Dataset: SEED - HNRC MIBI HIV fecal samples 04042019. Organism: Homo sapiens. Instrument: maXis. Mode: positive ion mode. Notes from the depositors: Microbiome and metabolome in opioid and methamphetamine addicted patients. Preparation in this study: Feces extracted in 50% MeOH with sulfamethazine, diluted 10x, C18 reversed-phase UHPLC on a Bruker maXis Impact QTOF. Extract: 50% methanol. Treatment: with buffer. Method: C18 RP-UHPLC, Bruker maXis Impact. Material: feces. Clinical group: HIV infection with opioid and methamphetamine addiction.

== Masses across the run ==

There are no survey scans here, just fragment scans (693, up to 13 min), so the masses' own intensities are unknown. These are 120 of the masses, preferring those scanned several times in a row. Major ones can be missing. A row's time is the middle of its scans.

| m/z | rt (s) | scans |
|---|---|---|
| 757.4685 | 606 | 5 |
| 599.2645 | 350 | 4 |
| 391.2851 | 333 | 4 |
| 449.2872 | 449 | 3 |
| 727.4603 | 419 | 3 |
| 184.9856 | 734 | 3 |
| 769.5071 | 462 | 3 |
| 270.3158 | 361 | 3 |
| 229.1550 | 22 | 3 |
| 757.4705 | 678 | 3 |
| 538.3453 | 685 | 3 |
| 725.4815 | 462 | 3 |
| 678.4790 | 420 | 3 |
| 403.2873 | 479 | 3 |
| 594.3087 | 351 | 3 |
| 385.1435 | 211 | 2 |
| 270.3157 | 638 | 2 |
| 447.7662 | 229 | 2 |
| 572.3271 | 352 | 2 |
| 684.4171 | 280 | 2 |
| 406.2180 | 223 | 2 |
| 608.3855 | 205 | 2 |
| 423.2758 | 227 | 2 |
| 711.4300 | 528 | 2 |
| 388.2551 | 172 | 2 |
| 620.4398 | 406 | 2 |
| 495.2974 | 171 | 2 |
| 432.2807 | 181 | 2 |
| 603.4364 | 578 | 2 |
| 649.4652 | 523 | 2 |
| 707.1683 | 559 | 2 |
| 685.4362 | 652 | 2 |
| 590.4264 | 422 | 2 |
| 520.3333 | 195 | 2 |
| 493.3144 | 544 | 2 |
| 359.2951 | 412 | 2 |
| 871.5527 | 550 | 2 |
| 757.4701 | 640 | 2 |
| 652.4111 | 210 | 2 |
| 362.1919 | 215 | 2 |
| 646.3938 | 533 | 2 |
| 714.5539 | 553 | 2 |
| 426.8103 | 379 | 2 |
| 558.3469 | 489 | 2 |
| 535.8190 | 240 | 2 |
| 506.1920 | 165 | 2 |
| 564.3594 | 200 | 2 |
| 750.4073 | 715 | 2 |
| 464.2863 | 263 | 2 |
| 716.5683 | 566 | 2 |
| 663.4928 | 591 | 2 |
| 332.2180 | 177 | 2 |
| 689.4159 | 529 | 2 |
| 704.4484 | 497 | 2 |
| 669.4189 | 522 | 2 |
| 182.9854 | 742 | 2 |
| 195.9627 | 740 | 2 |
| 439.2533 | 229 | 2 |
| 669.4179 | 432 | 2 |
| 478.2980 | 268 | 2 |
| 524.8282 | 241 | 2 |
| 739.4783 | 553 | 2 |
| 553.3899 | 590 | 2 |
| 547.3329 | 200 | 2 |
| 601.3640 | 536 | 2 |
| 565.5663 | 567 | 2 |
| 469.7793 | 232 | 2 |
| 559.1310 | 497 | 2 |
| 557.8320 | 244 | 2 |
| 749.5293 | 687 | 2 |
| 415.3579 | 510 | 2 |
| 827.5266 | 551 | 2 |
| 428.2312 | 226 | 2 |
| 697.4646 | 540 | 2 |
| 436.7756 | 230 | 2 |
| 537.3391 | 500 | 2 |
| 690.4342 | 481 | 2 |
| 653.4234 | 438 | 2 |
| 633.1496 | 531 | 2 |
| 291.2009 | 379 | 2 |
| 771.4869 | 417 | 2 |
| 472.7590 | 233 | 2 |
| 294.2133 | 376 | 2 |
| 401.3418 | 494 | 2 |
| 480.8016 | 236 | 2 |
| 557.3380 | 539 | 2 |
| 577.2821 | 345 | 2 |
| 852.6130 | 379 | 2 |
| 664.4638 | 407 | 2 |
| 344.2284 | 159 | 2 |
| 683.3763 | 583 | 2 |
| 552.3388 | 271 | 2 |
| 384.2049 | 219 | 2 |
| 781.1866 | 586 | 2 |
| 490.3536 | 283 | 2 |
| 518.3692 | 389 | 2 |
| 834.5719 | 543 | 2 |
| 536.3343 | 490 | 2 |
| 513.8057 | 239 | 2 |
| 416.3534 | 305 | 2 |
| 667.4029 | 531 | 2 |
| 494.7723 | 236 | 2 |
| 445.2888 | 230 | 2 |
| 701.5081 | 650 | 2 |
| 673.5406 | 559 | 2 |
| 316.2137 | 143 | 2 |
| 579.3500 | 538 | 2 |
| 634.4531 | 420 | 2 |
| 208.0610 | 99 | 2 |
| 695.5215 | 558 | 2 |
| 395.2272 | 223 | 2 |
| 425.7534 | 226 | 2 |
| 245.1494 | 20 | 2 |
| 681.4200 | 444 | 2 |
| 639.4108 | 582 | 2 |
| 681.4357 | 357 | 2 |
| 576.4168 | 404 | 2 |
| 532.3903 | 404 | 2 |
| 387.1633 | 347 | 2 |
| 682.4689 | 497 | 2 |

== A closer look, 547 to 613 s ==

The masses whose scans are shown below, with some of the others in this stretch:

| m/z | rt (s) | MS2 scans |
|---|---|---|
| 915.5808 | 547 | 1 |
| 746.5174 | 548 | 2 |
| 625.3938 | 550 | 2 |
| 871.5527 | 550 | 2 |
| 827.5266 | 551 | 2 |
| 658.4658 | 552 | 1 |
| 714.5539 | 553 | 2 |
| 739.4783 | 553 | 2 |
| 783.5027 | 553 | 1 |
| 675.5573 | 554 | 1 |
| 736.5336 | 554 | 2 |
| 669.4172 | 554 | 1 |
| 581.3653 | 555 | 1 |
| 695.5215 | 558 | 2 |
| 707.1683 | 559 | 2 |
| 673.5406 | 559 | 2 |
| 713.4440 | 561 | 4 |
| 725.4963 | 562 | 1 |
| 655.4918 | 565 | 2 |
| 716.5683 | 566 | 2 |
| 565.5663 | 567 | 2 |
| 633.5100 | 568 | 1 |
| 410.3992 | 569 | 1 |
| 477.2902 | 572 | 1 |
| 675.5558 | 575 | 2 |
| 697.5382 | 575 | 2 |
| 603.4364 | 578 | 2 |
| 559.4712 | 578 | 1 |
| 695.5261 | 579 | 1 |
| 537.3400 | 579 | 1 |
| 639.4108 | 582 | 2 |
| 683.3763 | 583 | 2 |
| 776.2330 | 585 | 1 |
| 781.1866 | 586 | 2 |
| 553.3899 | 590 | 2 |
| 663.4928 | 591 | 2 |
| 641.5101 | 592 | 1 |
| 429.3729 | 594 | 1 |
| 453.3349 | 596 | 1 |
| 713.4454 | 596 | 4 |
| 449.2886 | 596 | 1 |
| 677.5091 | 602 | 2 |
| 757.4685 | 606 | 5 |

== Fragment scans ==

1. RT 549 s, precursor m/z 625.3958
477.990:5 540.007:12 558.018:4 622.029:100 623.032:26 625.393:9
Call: Ion formula probably C32H58NaO10+. Another ion of the same compound would help confirm this. Some main peaks are unassigned, so the spectrum may be mixed.

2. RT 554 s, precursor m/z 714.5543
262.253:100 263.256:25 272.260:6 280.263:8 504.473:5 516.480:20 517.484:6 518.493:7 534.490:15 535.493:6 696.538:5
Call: A weak lead: HexCer 34:2;O3, C40H75NO9, [M+H]+.
Fragment ions:
m/z 534.490 C34H64NO3+
m/z 518.493 C34H64NO2+
m/z 280.263 C18H34NO+
m/z 262.253 C18H32N+

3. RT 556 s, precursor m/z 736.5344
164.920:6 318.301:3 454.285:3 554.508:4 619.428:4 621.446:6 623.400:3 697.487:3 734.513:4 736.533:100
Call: Elutes with scan 2, and the two masses fit one molecule, C40H75NO9, as [M+H]+ there and [M+Na]+ here. That would make the ion C40H75NNaO9+.

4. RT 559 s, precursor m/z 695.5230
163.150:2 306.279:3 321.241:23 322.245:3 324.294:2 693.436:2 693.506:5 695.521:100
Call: Ion formula probably C42H72NaO6+. A better scan would help confirm this.
Fragment ions:
m/z 695.521 C42H72NaO6+ (precursor)
m/z 321.241 C18H34NaO3+

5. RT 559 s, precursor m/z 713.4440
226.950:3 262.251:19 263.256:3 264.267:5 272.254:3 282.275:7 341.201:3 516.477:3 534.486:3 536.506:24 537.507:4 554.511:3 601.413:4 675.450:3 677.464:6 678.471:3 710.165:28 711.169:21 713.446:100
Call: Ion formula probably C36H66NaO12+. Another ion of the same compound would help confirm this.

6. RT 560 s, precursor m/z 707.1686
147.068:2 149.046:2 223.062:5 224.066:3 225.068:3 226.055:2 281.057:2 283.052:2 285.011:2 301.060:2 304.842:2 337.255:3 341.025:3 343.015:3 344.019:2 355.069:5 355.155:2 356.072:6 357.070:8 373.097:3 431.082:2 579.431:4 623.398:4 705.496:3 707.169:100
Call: Reads as siloxane background ion. A better scan would help confirm this.

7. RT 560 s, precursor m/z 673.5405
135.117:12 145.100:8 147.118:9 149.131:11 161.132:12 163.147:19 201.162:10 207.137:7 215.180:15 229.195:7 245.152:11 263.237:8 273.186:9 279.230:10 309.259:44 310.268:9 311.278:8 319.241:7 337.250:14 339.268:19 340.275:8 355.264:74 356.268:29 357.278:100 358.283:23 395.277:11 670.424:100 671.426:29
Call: Ion formula probably C42H73O6+.

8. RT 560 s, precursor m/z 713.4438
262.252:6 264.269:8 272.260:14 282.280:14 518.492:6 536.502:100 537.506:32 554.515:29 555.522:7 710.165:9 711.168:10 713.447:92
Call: Ion formula probably C36H66NaO12+. Another ion of the same compound would help confirm this. Some main peaks are unassigned, so the spectrum may be mixed.

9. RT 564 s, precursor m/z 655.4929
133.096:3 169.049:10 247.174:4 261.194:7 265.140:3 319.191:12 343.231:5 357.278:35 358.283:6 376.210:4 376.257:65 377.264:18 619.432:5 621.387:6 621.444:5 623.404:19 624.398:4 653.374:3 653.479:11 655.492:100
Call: Ion formula probably C39H68NaO6+. Another ion of the same compound would help confirm this.
Fragment ions:
m/z 655.492 C39H68NaO6+ (precursor)
m/z 357.278 C24H37O2+
m/z 319.191 C19H27O4+
m/z 265.140 C13H22NaO4+

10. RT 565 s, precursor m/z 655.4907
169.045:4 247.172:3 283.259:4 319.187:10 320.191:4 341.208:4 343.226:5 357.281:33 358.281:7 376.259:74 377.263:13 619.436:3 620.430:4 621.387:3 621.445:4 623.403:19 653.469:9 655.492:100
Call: Composition C39H68NaO6+; not identified further. Another ion of the same compound would help confirm this.
Fragment ions:
m/z 655.492 C39H68NaO6+ (precursor)
m/z 343.226 C22H31O3+
m/z 341.208 C20H30NaO3+
m/z 319.187 C17H28NaO4+

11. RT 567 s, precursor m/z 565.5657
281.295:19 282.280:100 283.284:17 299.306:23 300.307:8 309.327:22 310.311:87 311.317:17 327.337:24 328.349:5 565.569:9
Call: [M+H]+ of C36H72N2O2; probably N-[2-(hexadecanoylamino)ethyl]octadecanamide, CCCCCCCCCCCCCCCCCC(=O)NCCNC(=O)CCCCCCCCCCCCCCC or a near isomer.
Fragment ions:
m/z 565.569 C36H73N2O2+ (precursor)
m/z 327.337 C20H43N2O+
m/z 310.311 C20H40NO+
m/z 309.327 C20H41N2+
m/z 299.306 C18H39N2O+
m/z 282.280 C18H36NO+
m/z 281.295 C18H37N2+

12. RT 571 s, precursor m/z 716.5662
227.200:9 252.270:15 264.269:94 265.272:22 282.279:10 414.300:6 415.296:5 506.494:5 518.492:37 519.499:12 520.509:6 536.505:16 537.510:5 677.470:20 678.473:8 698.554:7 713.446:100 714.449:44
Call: Ion formula probably C40H78NO9+. Some main peaks are unassigned, so the spectrum may be mixed.

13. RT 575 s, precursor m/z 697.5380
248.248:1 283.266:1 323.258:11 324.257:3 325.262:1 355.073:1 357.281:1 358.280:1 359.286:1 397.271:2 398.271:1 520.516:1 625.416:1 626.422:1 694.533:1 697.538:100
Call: C42H74NaO6+; most likely C42H74O6 as [M+Na]+. No structure assigned. Class: Steroids and steroid derivatives. A better scan would help confirm this.
Possible structures for C42H74O6 [M+Na]+ (probability):
10% CCCCCCC(O)CCCCCCCCCCC(=O)OC1CCC2(C)C(CCC3C2CC(O)C2(C)C(C(C)CCC(=O)O)CCC32)C1 (in silico)
3% CCCCCCC(O)CCCCCCCCCCC(=O)OC1CCC2(C)C(C1)CC(O)C1C2CCC2(C)C(C(C)CCC(=O)O)CCC12 (in silico)
87% other
Fragment ions:
m/z 697.538 C42H74NaO6+ (precursor)
m/z 397.271 C24H38NaO3+
m/z 323.258 C20H35O3+

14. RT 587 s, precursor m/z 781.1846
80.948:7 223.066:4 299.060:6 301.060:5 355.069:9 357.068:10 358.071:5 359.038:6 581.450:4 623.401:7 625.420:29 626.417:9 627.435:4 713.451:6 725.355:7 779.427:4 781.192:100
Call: Reads as siloxane background ion. A better scan would help confirm this.

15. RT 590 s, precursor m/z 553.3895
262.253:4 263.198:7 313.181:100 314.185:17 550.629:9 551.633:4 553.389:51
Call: C30H58NaO5S+; most likely C30H58O5S as [M+Na]+. No structure assigned.
Possible structures for C30H58O5S [M+Na]+ (probability):
37% Didodecyl 3,3'-sulphinylbispropionate, CCCCCCCCCCCCOC(=O)CC[S+]([O-])CCC(=O)OCCCCCCCCCCCC
63% other
Fragment ions:
m/z 553.389 C30H58NaO5S+ (precursor)
m/z 313.181 C15H30NaO3S+
m/z 263.198 C15H28NaO2+

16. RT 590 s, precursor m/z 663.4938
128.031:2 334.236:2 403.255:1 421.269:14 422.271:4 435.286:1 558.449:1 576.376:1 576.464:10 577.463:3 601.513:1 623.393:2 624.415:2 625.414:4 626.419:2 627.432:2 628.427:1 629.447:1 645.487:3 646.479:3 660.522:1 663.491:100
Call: C36H68N2NaO7+; most likely C36H68N2O7 as [M+Na]+. No structure assigned. Class: Carboxylic acids and derivatives. A better scan would help confirm this.
Possible structures for C36H68N2O7 [M+Na]+ (probability):
28% CC(C)CCCCCCCCCCCC(=O)OC(CCCCCCCCCCC(C)C)CC(=O)NCC(=O)NC(CO)C(=O)O
13% NAGlySer 15:0/16:0, CCCCCCCCCCCCCCC(=O)OC(CCCCCCCC)CCCCCCC(=O)NCC(=O)NC(CO)C(=O)O
10% Topostin D (D640), CCCCCCCCCCCCCC(CC(=O)NCC(=O)NC(CO)C(=O)O)OC(=O)CCCCCCCCCCCC(C)C
49% other
Fragment ions:
m/z 663.491 C36H68N2NaO7+ (precursor)
m/z 576.464 C35H62NO5+
m/z 558.449 C33H61NNaO4+
m/z 421.269 C21H38N2NaO5+
m/z 334.236 C18H33NNaO3+

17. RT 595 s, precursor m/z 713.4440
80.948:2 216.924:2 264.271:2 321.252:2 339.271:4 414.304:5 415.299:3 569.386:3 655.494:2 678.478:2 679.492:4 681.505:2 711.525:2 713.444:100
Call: Composition C36H66NaO12+; not identified further. Another ion of the same compound would help confirm this.

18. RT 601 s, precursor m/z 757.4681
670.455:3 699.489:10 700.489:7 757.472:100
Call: Ion formula probably C38H70NaO13+. Another ion of the same compound would help confirm this.

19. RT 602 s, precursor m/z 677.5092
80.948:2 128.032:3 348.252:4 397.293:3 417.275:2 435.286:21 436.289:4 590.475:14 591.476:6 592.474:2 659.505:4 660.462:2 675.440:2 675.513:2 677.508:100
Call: Composition C37H70N2NaO7+; not identified further. Another ion of the same compound would help confirm this.

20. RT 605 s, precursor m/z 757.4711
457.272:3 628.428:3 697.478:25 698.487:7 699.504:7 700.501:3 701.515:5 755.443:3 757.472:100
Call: Ion formula probably C38H70NaO13+. Another ion of the same compound would help confirm this.

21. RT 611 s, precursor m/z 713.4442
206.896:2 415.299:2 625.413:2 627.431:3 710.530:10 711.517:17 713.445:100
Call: Ion formula probably C36H66NaO12+. Another ion of the same compound would help confirm this.

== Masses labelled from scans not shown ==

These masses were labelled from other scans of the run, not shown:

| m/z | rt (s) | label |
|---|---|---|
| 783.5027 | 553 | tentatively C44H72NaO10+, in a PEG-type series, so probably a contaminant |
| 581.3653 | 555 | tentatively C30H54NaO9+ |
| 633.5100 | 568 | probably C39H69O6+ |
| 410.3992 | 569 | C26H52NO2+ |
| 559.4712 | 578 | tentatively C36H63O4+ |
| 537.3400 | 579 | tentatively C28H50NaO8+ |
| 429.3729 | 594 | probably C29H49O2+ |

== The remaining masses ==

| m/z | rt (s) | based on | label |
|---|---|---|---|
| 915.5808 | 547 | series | likely a PEG-type polymer or detergent, in a series 44.026 Da apart in neutral mass |
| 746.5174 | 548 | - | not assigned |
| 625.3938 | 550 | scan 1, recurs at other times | tentatively C32H58NaO10+ (the spectrum may be mixed) (perhaps background, or a peak's tail) |
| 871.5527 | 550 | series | likely a PEG-type polymer or detergent, in a series 44.026 Da apart in neutral mass |
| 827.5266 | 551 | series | likely a PEG-type polymer or detergent, in a series 44.026 Da apart in neutral mass |
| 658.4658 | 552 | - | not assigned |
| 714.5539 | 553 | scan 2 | tentatively HexCer 34:2;O3, C40H75NO9 [M+H]+ |
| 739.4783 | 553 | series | likely a PEG-type polymer or detergent, in a series 44.026 Da apart in neutral mass |
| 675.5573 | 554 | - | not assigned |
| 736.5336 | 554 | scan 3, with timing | probably [M+Na]+ of the molecule that gives 714.5539 (tentatively HexCer 34:2;O3) |
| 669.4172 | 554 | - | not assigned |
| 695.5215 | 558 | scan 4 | tentatively C42H72NaO6+ |
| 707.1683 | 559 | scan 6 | probably a siloxane background ion |
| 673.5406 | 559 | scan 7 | tentatively C42H73O6+ |
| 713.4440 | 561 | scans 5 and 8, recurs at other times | tentatively C36H66NaO12+ (perhaps background, or a peak's tail) |
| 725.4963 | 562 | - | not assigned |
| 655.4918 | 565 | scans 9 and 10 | tentatively C39H68NaO6+ |
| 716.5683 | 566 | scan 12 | tentatively C40H78NO9+ (the spectrum may be mixed) |
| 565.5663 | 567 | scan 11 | likely N-[2-(hexadecanoylamino)ethyl]octadecanamide or an isomer, C36H72N2O2 [M+H]+, usually a lab contaminant |
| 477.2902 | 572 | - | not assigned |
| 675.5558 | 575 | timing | probably [M+H]+ of the molecule that gives 697.5382 (C42H74O6) |
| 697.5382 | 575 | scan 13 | probably C42H74O6 [M+Na]+ |
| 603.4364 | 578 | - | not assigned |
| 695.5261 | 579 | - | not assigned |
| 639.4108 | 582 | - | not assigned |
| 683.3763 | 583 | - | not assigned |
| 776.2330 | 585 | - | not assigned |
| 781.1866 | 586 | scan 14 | probably a siloxane background ion |
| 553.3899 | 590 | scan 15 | probably C30H58O5S [M+Na]+ |
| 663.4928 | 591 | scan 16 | probably C36H68N2O7 [M+Na]+ |
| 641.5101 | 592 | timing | probably [M+H]+ of the molecule that gives 663.4928 (C36H68N2O7) |
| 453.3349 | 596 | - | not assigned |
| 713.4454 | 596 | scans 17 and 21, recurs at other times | probably C36H66NaO12+ (perhaps background, or a peak's tail) |
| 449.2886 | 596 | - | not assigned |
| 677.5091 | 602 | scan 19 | probably C37H70N2NaO7+ |
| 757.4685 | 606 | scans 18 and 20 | tentatively C38H70NaO13+ |

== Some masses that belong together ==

- At 553 s, 2 masses probably come from one molecule, tentatively HexCer 34:2;O3 (C40H75NO9): 714.5539 [M+H]+ and 736.5336 [M+Na]+.
- At 575 s, 2 masses probably come from one molecule, C42H74O6: 697.5382 [M+Na]+ and 675.5558 [M+H]+.
- At 591 s, 2 masses probably come from one molecule, C36H68N2O7: 663.4928 [M+Na]+ and 641.5101 [M+H]+.